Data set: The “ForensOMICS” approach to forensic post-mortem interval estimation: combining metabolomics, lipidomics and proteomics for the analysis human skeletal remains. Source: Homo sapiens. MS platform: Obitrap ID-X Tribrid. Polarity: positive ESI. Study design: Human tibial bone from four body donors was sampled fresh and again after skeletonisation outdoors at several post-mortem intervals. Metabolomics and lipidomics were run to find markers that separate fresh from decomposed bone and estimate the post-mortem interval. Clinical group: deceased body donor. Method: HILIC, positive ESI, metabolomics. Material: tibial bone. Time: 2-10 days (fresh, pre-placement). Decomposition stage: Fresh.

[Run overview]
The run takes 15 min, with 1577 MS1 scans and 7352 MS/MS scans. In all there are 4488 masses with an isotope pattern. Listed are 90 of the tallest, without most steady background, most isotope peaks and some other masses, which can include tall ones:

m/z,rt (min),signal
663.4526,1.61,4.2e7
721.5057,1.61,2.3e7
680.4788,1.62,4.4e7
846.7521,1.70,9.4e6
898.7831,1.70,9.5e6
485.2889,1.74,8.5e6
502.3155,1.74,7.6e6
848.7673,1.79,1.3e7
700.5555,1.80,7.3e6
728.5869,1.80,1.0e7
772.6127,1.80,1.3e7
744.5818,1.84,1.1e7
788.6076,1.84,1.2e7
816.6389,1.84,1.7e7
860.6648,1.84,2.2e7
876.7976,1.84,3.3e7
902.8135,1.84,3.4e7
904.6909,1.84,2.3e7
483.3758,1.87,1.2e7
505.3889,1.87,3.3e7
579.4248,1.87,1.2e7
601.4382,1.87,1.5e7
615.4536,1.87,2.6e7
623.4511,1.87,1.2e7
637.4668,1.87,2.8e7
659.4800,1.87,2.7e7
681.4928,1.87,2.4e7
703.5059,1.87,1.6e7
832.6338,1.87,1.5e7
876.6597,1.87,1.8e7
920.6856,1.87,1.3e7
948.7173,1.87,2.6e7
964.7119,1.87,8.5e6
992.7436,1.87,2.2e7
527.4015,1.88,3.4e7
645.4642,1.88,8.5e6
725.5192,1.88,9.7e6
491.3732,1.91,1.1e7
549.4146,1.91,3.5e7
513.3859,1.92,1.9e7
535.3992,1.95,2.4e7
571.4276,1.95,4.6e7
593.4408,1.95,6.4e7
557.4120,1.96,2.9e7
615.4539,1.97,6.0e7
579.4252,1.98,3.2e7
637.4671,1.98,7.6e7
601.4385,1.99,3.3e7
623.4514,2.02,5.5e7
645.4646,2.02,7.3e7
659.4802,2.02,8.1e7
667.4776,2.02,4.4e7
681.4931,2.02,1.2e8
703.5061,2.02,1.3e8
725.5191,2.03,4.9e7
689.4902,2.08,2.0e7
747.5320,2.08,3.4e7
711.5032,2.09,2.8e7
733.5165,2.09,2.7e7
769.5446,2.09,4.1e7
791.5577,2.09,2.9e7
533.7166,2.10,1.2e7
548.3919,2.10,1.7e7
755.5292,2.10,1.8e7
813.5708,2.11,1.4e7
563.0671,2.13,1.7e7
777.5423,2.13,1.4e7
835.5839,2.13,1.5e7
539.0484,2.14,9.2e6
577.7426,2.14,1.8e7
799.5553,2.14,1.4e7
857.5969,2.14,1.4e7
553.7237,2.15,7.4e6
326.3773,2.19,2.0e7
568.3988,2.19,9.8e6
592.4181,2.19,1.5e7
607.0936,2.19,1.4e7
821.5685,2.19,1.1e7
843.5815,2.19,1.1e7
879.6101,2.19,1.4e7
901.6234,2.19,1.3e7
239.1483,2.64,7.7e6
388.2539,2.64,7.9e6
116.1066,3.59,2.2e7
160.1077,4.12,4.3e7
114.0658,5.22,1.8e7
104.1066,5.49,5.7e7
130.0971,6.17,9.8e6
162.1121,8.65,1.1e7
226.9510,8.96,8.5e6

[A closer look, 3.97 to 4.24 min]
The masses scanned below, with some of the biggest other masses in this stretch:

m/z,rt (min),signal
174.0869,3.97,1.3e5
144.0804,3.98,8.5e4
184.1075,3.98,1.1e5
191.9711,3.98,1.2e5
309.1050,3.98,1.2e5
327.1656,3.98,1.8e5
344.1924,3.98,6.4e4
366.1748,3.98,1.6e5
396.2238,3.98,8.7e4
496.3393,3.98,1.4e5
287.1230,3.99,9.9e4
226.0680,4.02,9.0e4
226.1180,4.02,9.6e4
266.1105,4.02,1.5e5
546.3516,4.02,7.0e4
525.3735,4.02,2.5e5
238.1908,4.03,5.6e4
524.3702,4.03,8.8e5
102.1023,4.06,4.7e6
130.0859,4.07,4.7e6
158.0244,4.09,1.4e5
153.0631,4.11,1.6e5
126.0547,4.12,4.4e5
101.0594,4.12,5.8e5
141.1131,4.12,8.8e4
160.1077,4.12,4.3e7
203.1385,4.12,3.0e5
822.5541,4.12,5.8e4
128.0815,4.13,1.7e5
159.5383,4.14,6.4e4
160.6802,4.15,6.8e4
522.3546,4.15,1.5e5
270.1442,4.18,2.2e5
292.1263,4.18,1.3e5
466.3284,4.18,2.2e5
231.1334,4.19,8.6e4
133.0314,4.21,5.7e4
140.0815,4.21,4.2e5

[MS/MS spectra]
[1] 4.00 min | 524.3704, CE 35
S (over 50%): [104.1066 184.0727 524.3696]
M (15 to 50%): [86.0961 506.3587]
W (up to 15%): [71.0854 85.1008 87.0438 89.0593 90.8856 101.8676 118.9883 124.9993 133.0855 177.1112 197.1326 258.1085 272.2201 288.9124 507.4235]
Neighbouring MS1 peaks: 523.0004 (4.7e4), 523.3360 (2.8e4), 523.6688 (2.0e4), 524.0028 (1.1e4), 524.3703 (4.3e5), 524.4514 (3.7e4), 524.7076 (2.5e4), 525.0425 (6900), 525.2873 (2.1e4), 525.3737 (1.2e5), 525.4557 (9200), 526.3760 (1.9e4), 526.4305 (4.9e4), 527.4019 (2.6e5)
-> [M+H]+ of LPC 18:0, C26H54NO7P (rule-based lipid annotation). Branching and the place of the chain on the backbone are not determined.
Annotated peaks:
  524.3696 = C26H55NO7P+ (precursor)
  506.3587 = C26H53NO6P+ loss of H2O
  184.0727 = C5H15NO4P+
  124.9993 = C2H6O4P+
  104.1066 = C5H14NO+
  86.0961 = C5H12N+

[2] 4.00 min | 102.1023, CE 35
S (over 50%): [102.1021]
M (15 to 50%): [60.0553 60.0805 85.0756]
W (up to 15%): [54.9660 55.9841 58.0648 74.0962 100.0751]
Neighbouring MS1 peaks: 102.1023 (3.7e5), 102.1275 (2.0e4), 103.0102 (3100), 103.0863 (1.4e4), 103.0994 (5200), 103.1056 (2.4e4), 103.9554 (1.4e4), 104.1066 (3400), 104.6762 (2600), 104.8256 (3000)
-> Ion formula C4H12N3+; adduct and structure open.
Annotated peaks:
  102.1021 = C4H12N3+ (precursor)
  85.0756 = C4H9N2+ loss of NH3
  60.0805 = C3H10N+ loss of CH2N2
  58.0648 = C3H8N+ loss of CH4N2

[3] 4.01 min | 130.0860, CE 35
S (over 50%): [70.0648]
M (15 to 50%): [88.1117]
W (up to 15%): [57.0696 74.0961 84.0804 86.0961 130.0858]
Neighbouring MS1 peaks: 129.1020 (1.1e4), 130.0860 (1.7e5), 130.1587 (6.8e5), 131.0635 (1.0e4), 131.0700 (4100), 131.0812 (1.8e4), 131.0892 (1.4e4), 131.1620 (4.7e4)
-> Ion formula C6H12NO2+; adduct and structure open.
Annotated peaks:
  130.0858 = C6H12NO2+ (precursor)
  70.0648 = C4H8N+ loss of C2H4O2
  57.0696 = C4H9+ loss of C2H3NO2
Structure candidates for C6H11NO2 [M+H]+, most likely first:
  11% O=C(O)CC1CCCN1
  89% something else

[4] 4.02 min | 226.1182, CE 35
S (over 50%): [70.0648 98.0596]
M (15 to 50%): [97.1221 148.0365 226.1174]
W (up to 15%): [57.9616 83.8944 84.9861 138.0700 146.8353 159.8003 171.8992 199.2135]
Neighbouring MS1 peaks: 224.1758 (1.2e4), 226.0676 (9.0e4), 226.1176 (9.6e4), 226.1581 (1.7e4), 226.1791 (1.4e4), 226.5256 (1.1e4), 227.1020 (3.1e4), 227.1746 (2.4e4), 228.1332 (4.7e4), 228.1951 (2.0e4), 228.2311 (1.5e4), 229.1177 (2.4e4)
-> Best ion formula, uncertain: C10H16N3O3+. The spectrum may be mixed.
Annotated peaks:
  226.1174 = C10H16N3O3+ (precursor)
  98.0596 = C5H8NO+ loss of C5H8N2O2
  70.0648 = C4H8N+ loss of C6H8N2O3

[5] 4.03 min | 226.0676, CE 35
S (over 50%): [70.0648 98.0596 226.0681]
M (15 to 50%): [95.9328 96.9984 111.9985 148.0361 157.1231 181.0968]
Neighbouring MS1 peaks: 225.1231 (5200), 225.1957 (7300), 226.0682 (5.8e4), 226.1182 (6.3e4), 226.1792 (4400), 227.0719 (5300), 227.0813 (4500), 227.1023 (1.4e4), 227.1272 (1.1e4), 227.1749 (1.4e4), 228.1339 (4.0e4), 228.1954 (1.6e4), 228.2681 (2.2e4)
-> Unassigned. The spectrum may be mixed.

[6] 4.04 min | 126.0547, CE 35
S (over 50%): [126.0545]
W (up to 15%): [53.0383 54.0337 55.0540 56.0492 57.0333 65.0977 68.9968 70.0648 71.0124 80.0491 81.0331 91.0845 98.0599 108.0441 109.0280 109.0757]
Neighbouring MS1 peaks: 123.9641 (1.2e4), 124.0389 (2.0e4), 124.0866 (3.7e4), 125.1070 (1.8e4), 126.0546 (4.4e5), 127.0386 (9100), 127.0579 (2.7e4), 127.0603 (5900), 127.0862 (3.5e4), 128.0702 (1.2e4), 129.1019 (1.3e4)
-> Ion formula C6H8NO2+; adduct and structure open.
Annotated peaks:
  126.0545 = C6H8NO2+ (precursor)
  109.0280 = C6H5O2+ loss of NH3
  108.0441 = C6H6NO+ loss of H2O
  98.0599 = C5H8NO+ loss of CO
  81.0331 = C5H5O+ loss of CH3NO
  80.0491 = C5H6N+ loss of CH2O2
  71.0124 = C3H3O2+ loss of C3H5N
  70.0648 = C4H8N+ loss of C2O2
  68.9968 = C3HO2+ loss of C3H7N
  57.0333 = C3H5O+ loss of C3H3NO
  56.0492 = C3H6N+ loss of C3H2O2
  55.0540 = C4H7+ loss of C2HNO2
  54.0337 = C3H4N+ loss of C3H4O2
  53.0383 = C4H5+ loss of C2H3NO2

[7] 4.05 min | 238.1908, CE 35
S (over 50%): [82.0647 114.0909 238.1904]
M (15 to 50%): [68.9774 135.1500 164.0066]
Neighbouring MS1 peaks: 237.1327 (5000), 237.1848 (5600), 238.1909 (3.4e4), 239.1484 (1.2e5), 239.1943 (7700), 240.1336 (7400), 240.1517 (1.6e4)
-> [M+H]+ of C13H23N3O; best candidate, uncertain: N-cyclohexyl-N'-(2-(4-morpholinyl)ethyl)carbodiimide, C(=NCCN1CCOCC1)=NC1CCCCC1.
Annotated peaks:
  238.1904 = C13H24N3O+ (precursor)
  114.0909 = C6H12NO+ loss of C7H12N2
  82.0647 = C5H8N+ loss of C8H16N2O
Structure candidates for C13H23N3O [M+H]+, most likely first:
  69% N-cyclohexyl-N'-(2-(4-morpholinyl)ethyl)carbodiimide, C(=NCCN1CCOCC1)=NC1CCCCC1
  31% something else

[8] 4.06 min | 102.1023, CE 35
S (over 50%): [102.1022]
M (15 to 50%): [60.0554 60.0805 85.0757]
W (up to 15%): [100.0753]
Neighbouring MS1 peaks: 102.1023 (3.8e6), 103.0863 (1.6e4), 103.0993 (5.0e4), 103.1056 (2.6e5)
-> [M+H]+ of C4H11N3; best candidate, uncertain: 2-propylguanidine, CCCN=C(N)N.
Annotated peaks:
  102.1022 = C4H12N3+ (precursor)
  85.0757 = C4H9N2+ loss of NH3
  60.0805 = C3H10N+ loss of CH2N2
Structure candidates for C4H11N3 [M+H]+, most likely first:
  53% 2-propylguanidine, CCCN=C(N)N
  47% something else

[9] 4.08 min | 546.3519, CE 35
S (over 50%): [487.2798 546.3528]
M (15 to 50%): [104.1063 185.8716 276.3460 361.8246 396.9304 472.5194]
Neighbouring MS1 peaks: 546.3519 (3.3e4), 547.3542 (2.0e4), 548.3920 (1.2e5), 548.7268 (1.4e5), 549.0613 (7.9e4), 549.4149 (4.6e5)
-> Elutes with scan 1, and together they fit one molecule, C26H54NO7P, as [M+H]+ there and [M+Na]+ here. So this ion is probably C26H54NNaO7P+.

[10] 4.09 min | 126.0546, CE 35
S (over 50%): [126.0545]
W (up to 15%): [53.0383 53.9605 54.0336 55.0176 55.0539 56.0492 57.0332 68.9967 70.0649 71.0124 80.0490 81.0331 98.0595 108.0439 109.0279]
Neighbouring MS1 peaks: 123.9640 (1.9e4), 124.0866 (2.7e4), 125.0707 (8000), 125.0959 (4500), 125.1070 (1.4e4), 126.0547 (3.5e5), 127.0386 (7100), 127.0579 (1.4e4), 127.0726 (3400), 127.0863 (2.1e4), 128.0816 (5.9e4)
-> Ion formula C6H8NO2+; adduct and structure open.
Annotated peaks:
  126.0545 = C6H8NO2+ (precursor)
  109.0279 = C6H5O2+ loss of NH3
  108.0439 = C6H6NO+ loss of H2O
  98.0595 = C5H8NO+ loss of CO
  81.0331 = C5H5O+ loss of CH3NO
  80.0490 = C5H6N+ loss of CH2O2
  71.0124 = C3H3O2+ loss of C3H5N
  70.0649 = C4H8N+ loss of C2O2
  68.9967 = C3HO2+ loss of C3H7N
  57.0332 = C3H5O+ loss of C3H3NO
  56.0492 = C3H6N+ loss of C3H2O2
  55.0539 = C4H7+ loss of C2HNO2
  55.0176 = C3H3O+ loss of C3H5NO
  54.0336 = C3H4N+ loss of C3H4O2
  53.0383 = C4H5+ loss of C2H3NO2

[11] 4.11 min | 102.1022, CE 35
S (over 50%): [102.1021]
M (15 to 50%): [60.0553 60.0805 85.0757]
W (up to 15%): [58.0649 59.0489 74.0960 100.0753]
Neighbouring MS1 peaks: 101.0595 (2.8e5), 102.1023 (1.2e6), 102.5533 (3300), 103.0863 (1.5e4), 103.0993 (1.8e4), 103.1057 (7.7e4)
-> Ion formula C4H12N3+; adduct and structure open. Likely class: Organonitrogen compounds.
Annotated peaks:
  102.1021 = C4H12N3+ (precursor)
  85.0757 = C4H9N2+ loss of NH3
  60.0805 = C3H10N+ loss of CH2N2
  58.0649 = C3H8N+ loss of CH4N2

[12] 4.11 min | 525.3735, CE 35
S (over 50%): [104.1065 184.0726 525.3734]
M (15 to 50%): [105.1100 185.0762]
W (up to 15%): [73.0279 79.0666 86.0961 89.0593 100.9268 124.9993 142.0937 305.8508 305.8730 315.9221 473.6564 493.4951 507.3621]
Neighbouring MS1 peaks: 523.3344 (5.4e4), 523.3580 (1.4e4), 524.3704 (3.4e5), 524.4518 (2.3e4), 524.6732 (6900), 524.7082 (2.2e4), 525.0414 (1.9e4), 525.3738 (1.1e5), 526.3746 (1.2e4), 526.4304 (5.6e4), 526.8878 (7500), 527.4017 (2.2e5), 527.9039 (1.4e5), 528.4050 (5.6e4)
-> Ion formula C26H55NO7P+; adduct and structure open. What was isolated is the M+1 isotope of that ion.

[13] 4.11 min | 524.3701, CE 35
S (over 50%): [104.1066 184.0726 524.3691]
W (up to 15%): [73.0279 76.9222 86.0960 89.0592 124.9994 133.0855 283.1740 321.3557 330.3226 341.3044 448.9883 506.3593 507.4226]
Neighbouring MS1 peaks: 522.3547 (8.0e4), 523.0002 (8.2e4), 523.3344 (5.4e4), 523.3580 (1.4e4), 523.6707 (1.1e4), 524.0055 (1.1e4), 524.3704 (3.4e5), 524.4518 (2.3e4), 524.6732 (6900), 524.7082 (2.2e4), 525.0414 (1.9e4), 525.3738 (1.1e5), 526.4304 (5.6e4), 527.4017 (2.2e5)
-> LPC 18:0, C26H54NO7P, [M+H]+; lysophosphatidylcholine by its class-specific fragments. Branching and the place of the chain on the backbone are not determined.
Annotated peaks:
  524.3691 = C26H55NO7P+ (precursor)
  506.3593 = C26H53NO6P+ loss of H2O
  184.0726 = C5H15NO4P+
  124.9994 = C2H6O4P+
  104.1066 = C5H14NO+
  86.0960 = C5H12N+

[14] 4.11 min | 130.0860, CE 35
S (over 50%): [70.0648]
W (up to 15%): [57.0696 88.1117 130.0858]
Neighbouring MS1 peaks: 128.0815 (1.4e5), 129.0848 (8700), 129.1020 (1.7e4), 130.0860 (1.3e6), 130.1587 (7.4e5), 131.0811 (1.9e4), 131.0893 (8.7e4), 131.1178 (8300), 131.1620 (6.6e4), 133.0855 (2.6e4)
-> Ion formula C6H12NO2+; adduct and structure open.
Annotated peaks:
  130.0858 = C6H12NO2+ (precursor)
  70.0648 = C4H8N+ loss of C2H4O2
Structure candidates for C6H11NO2 [M+H]+, most likely first:
  16% O=C(O)CC1CCCN1
  6% Methyl D-prolinate, COC(=O)C1CCCN1
  78% something else

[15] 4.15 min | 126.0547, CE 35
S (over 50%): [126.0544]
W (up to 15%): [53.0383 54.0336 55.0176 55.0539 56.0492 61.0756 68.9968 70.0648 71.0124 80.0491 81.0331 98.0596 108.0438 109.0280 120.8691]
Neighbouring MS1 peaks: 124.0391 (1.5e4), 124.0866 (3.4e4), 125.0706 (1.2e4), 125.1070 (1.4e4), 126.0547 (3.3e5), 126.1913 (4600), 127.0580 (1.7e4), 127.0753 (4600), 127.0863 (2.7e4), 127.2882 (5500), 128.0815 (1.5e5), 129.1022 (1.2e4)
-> Ion formula C6H8NO2+; adduct and structure open.
Annotated peaks:
  126.0544 = C6H8NO2+ (precursor)
  109.0280 = C6H5O2+ loss of NH3
  108.0438 = C6H6NO+ loss of H2O
  98.0596 = C5H8NO+ loss of CO
  81.0331 = C5H5O+ loss of CH3NO
  80.0491 = C5H6N+ loss of CH2O2
  71.0124 = C3H3O2+ loss of C3H5N
  70.0648 = C4H8N+ loss of C2O2
  68.9968 = C3HO2+ loss of C3H7N
  56.0492 = C3H6N+ loss of C3H2O2
  55.0539 = C4H7+ loss of C2HNO2
  55.0176 = C3H3O+ loss of C3H5NO
  54.0336 = C3H4N+ loss of C3H4O2
  53.0383 = C4H5+ loss of C2H3NO2

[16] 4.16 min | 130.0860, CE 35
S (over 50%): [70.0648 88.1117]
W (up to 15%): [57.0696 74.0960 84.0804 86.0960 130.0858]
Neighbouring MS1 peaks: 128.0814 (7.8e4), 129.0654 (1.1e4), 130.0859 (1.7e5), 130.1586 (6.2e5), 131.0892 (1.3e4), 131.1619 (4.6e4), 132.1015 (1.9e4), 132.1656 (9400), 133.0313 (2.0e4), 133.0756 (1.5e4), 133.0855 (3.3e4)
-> C6H12NO2+; most likely C6H11NO2 as [M+H]+. No structure assigned.
Annotated peaks:
  130.0858 = C6H12NO2+ (precursor)
  74.0960 = C4H12N+ loss of C2O2
  70.0648 = C4H8N+ loss of C2H4O2
  57.0696 = C4H9+ loss of C2H3NO2

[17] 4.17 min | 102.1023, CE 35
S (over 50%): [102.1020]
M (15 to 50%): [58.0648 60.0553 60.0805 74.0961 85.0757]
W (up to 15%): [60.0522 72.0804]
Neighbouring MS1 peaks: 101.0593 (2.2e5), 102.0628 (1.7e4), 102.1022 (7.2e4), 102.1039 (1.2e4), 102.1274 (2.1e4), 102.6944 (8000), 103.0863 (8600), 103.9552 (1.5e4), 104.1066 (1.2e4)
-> C4H12N3+; most likely C4H11N3 as [M+H]+. No structure assigned. Likely class: Organonitrogen compounds.
Annotated peaks:
  102.1020 = C4H12N3+ (precursor)
  85.0757 = C4H9N2+ loss of NH3
  60.0805 = C3H10N+ loss of CH2N2
  58.0648 = C3H8N+ loss of CH4N2
Structure candidates for C4H11N3 [M+H]+, most likely first:
  29% 2-propylguanidine, CCCN=C(N)N
  71% something else

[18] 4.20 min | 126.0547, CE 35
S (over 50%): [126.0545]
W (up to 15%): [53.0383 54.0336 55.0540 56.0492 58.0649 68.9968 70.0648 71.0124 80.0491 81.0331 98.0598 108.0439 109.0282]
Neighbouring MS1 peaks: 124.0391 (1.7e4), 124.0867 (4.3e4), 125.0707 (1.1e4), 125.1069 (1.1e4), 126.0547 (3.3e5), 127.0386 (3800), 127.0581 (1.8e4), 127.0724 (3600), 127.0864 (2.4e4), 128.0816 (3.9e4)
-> C6H8NO2+; most likely C6H7NO2 as [M+H]+. No structure assigned.
Annotated peaks:
  126.0545 = C6H8NO2+ (precursor)
  109.0282 = C6H5O2+ loss of NH3
  108.0439 = C6H6NO+ loss of H2O
  98.0598 = C5H8NO+ loss of CO
  81.0331 = C5H5O+ loss of CH3NO
  80.0491 = C5H6N+ loss of CH2O2
  71.0124 = C3H3O2+ loss of C3H5N
  70.0648 = C4H8N+ loss of C2O2
  68.9968 = C3HO2+ loss of C3H7N
  56.0492 = C3H6N+ loss of C3H2O2
  55.0540 = C4H7+ loss of C2HNO2
  54.0336 = C3H4N+ loss of C3H4O2
  53.0383 = C4H5+ loss of C2H3NO2
Structure candidates for C6H7NO2 [M+H]+, most likely first:
  6% 2-methyl-4H-1,4-oxazepin-5-one, CC1=CNC(=O)C=CO1
  4% Cc1occc(=O)c1N (in silico)
  3% Cc1c(N)occc1=O (in silico)
  87% something else

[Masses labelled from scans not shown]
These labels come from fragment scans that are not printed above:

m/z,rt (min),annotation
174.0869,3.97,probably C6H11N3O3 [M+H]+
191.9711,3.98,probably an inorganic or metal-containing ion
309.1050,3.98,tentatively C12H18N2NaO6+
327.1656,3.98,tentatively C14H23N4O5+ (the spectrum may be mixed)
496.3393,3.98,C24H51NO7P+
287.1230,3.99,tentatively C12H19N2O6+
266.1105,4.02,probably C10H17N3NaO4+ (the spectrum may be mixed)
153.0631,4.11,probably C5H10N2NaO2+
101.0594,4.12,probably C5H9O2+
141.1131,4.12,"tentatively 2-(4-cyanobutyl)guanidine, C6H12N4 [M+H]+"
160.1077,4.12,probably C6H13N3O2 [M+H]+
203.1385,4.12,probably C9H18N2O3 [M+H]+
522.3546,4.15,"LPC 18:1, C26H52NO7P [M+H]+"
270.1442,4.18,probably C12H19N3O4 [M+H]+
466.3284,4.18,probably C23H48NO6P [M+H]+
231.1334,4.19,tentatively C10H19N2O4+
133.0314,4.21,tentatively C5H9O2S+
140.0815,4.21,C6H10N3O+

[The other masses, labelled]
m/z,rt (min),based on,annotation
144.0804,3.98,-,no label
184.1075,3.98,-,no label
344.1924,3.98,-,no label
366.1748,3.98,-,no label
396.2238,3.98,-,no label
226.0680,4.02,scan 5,no label
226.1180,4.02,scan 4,tentatively C10H16N3O3+ (the spectrum may be mixed)
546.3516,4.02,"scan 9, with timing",probably [M+Na]+ of the molecule that gives 524.3702 (LPC 18:0)
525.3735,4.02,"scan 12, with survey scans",probably an isotope peak of 524.3702
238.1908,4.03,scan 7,"tentatively N-cyclohexyl-N'-(2-(4-morpholinyl)ethyl)carbodiimide, C13H23N3O [M+H]+"
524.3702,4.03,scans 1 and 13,"LPC 18:0, C26H54NO7P [M+H]+"
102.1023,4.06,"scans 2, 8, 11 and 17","tentatively 2-propylguanidine, C4H11N3 [M+H]+"
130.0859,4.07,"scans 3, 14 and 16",probably C6H11NO2 [M+H]+
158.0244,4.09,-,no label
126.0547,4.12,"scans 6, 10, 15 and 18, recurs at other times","probably C6H7NO2 [M+H]+ (perhaps background, or a peak's tail)"
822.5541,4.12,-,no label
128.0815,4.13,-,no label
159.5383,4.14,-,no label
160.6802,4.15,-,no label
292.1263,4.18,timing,probably [M+Na]+ of the molecule that gives 270.1442 (C12H19N3O4)

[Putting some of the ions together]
- At 4.03 min, 2 masses probably come from one molecule, LPC 18:0 (C26H54NO7P): 524.3702 [M+H]+ and 546.3516 [M+Na]+.
- At 4.18 min, 2 masses probably come from one molecule, C12H19N3O4: 270.1442 [M+H]+ and 292.1263 [M+Na]+.